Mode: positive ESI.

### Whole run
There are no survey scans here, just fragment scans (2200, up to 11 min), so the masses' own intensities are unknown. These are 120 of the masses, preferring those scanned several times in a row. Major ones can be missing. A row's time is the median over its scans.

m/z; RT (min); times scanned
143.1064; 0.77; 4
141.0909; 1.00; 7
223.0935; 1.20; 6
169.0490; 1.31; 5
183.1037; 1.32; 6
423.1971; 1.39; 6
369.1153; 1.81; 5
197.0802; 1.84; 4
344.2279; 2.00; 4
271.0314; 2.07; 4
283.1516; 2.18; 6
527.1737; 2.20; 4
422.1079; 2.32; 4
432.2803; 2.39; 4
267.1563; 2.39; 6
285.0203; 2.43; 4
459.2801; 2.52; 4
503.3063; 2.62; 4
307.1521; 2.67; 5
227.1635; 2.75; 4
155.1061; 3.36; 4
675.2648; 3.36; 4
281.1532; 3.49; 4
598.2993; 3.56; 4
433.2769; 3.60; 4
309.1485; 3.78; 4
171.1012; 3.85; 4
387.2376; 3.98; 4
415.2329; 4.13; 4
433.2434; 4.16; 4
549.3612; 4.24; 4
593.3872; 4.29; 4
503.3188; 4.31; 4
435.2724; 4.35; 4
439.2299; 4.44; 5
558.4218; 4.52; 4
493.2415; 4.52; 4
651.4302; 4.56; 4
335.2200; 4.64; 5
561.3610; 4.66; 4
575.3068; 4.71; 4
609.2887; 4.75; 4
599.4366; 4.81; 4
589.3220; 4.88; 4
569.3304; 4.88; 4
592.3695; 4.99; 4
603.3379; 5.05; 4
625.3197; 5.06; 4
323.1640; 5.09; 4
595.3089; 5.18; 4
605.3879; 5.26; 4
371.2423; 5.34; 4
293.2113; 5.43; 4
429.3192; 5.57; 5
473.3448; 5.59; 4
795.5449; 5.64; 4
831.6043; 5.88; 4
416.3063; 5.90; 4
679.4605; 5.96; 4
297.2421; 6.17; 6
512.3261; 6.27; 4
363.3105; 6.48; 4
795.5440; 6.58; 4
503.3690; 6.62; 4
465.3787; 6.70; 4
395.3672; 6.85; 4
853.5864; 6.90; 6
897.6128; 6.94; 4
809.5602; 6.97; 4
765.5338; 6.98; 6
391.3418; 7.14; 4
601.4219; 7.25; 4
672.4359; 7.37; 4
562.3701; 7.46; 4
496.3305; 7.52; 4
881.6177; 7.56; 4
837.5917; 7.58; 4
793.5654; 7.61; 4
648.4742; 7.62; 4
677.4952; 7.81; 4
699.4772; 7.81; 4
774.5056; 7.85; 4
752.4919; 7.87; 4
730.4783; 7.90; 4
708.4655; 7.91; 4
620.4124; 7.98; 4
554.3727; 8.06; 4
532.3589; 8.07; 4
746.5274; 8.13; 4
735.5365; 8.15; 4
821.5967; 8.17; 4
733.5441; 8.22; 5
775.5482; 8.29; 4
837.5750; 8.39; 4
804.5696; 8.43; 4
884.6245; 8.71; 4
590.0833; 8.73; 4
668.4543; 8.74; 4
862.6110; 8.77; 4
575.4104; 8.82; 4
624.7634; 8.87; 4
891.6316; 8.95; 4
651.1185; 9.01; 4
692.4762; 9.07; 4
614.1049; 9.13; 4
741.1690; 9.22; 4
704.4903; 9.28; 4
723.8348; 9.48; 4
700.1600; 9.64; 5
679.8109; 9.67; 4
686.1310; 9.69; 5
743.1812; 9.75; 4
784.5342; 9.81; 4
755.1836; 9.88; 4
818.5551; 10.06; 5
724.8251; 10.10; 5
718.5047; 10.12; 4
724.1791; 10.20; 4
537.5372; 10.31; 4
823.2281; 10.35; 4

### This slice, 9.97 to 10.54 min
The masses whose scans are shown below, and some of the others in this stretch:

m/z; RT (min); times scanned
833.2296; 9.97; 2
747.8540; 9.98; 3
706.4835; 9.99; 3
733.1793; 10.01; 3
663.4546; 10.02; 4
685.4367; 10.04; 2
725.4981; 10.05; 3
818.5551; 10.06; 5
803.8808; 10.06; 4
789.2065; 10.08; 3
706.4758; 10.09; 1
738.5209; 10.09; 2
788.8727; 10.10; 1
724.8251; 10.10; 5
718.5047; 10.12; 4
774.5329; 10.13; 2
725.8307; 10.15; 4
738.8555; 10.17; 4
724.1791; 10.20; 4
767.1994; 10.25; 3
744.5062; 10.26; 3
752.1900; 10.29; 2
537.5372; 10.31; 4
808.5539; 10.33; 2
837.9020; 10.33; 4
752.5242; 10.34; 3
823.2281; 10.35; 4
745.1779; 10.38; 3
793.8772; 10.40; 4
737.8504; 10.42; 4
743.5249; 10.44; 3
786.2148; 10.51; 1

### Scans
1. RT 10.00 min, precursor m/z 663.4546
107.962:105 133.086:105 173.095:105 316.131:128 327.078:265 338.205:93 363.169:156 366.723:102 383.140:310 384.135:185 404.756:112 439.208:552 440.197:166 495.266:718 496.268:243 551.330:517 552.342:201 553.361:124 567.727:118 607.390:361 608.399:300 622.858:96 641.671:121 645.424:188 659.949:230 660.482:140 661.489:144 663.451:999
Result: [M+H]+ of C42H63O4P; a weak lead is Tris(2,4-di-tert-butylphenyl)phosphate, CC(C)(C)c1ccc(OP(=O)(Oc2ccc(C(C)(C)C)cc2C(C)(C)C)Oc2ccc(C(C)(C)C)cc2C(C)(C)C)c(C(C)(C)C)c1 or something close to it.

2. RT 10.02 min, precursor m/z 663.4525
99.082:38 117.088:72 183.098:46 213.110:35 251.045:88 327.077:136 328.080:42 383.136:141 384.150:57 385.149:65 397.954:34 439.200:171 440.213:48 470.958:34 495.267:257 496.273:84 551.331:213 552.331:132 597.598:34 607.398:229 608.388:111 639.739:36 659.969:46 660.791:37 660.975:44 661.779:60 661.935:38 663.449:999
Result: [M+H]+ of C42H63O4P; best candidate, uncertain: Tris(2,4-di-tert-butylphenyl)phosphate, CC(C)(C)c1ccc(OP(=O)(Oc2ccc(C(C)(C)C)cc2C(C)(C)C)Oc2ccc(C(C)(C)C)cc2C(C)(C)C)c(C(C)(C)C)c1.

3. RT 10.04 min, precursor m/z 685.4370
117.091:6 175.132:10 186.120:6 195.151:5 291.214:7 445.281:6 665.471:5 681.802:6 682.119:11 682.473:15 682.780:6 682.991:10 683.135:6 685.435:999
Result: Elutes with scan 1, and the two masses fit one molecule, C42H63O4P, as [M+H]+ there and [M+Na]+ here. So this ion is probably C42H63NaO4P+.

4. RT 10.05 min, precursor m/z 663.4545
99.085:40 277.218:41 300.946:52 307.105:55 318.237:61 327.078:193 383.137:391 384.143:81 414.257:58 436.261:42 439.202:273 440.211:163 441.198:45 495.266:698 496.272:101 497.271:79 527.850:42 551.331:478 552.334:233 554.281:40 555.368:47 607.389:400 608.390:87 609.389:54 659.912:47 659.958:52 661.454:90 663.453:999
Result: [M+H]+ of C42H63O4P; best candidate, uncertain: Tris(2,4-di-tert-butylphenyl)phosphate, CC(C)(C)c1ccc(OP(=O)(Oc2ccc(C(C)(C)C)cc2C(C)(C)C)Oc2ccc(C(C)(C)C)cc2C(C)(C)C)c(C(C)(C)C)c1. Confidence 0.63.
Structure candidates for C42H63O4P [M+H]+, most likely first: 0.63 Tris(2,4-di-tert-butylphenyl)phosphate, CC(C)(C)c1ccc(OP(=O)(Oc2ccc(C(C)(C)C)cc2C(C)(C)C)Oc2ccc(C(C)(C)C)cc2C(C)(C)C)c(C(C)(C)C)c1; 0.37 not listed
Peak formulas, by exact mass: 383.137 C22H24O4P+; 439.202 C26H32O4P+; 440.211 C26H33O4P+•; 495.266 C30H40O4P+; 607.389 C38H56O4P+; 663.453 precursor

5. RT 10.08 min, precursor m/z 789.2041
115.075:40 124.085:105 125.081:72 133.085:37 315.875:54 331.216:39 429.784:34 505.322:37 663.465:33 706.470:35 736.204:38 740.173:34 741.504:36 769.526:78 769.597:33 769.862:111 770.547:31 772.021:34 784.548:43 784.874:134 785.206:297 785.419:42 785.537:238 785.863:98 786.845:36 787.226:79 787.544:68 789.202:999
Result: Fragments with one fitting formula: 125.081 C5H9N4+, 115.075 C6H11O2+. Formula: undetermined. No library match.

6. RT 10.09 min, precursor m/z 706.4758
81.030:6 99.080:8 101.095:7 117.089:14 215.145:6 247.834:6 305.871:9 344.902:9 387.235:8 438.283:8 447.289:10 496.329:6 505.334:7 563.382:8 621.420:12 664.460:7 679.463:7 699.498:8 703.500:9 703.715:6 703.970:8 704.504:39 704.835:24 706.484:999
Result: Mass differences fit HCN to 679.463, C2H2O to 664.460. Fragments with one fitting formula: 99.080 C6H11O+. Formula: undetermined. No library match.

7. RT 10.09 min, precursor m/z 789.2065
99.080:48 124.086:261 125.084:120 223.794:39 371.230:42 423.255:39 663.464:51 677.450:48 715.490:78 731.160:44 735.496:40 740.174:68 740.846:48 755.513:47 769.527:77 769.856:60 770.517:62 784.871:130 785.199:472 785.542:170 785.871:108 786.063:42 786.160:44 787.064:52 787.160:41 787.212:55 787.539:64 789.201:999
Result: Fragments with one fitting formula: 124.086 C6H10N3+, 99.080 C6H11O+. Formula: undetermined. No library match.

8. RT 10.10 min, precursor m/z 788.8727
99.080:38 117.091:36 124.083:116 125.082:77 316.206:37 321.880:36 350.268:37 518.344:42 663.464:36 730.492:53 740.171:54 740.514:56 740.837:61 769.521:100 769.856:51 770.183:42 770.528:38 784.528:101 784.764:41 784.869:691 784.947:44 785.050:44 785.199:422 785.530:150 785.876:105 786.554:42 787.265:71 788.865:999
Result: Fragments with one fitting formula: 125.082 C5H9N4+, 117.091 C6H13O2+, 99.080 C6H11O+. Formula: undetermined. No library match.

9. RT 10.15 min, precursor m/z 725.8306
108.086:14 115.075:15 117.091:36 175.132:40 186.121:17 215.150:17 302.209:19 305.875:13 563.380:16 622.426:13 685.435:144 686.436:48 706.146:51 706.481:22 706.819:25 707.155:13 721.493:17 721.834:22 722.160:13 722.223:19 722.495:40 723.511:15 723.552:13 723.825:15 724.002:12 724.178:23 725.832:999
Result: Fragments with one fitting formula: 117.091 C6H13O2+, 115.075 C6H11O2+. Formula: undetermined. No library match.

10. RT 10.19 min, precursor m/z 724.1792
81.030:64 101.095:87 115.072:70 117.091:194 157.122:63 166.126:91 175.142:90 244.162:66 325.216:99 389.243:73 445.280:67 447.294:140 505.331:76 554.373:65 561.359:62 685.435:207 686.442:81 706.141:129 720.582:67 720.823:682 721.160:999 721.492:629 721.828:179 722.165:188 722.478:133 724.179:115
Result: Fragments with one fitting formula: 157.122 C9H17O2+, 117.091 C6H13O2+. Formula: undetermined. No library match.

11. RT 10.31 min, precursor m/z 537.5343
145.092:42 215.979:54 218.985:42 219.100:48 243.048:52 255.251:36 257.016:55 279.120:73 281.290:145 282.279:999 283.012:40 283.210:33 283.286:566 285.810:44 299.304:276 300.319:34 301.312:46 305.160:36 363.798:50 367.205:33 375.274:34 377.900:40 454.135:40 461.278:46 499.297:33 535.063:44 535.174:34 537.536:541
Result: Ranked ion formulas (unconfirmed): C34H69N2O2+, score 0.18. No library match.

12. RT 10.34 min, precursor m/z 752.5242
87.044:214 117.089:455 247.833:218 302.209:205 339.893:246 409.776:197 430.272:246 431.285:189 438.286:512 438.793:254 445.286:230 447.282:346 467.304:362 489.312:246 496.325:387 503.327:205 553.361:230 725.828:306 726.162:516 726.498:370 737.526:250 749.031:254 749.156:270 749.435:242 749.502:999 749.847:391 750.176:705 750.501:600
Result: Tentative composition C42H75NO8P+. This scan alone may not settle the call.

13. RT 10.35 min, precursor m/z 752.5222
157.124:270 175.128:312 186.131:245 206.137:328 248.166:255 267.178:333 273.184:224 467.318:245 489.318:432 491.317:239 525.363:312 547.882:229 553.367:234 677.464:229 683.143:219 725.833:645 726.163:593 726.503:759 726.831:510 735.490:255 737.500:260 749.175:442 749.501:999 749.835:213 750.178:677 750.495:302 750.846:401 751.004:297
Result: Tentative composition C42H75NO8P+. This scan alone may not settle the call.

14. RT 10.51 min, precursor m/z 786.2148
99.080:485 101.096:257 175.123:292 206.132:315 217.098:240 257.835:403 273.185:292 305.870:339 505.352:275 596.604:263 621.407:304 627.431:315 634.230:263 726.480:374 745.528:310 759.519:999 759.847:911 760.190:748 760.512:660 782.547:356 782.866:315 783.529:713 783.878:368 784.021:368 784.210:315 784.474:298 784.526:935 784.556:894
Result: Fragments with one fitting formula: 101.096 C6H13O+, 99.080 C6H11O+. Formula: undetermined. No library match.

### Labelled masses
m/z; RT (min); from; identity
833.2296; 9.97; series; likely a PEG-type polymer or detergent, in a series 44.026 Da apart in neutral mass
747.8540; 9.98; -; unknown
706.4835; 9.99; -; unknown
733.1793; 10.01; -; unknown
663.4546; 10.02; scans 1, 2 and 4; tentatively Tris(2,4-di-tert-butylphenyl)phosphate or an isomer, C42H63O4P [M+H]+, usually a lab contaminant
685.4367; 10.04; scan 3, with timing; probably [M+Na]+ of the molecule that gives 663.4546 (tentatively Tris(2,4-di-tert-butylphenyl)phosphate or an isomer), usually a lab contaminant
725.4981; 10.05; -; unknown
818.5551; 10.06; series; likely a PEG-type polymer or detergent, in a series 44.026 Da apart in neutral mass
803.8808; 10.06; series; likely a PEG-type polymer or detergent, in a series 44.026 Da apart in neutral mass
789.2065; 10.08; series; likely a PEG-type polymer or detergent, in a series 44.026 Da apart in neutral mass
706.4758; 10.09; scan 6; unknown
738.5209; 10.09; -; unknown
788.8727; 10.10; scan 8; unknown
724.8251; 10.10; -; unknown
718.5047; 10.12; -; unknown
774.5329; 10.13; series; likely a PEG-type polymer or detergent, in a series 44.026 Da apart in neutral mass
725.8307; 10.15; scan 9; unknown
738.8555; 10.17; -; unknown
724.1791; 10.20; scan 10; unknown
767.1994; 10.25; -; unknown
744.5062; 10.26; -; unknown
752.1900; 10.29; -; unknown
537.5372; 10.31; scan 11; unknown
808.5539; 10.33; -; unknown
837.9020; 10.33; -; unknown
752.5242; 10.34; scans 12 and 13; tentatively C42H75NO8P+
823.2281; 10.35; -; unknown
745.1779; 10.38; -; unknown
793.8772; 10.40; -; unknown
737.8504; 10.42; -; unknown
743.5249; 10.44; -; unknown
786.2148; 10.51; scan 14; unknown

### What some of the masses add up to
- At 10.02 min, 2 masses probably come from one molecule, tentatively Tris(2,4-di-tert-butylphenyl)phosphate or an isomer (C42H63O4P), usually a lab contaminant: 663.4546 [M+H]+ and 685.4367 [M+Na]+.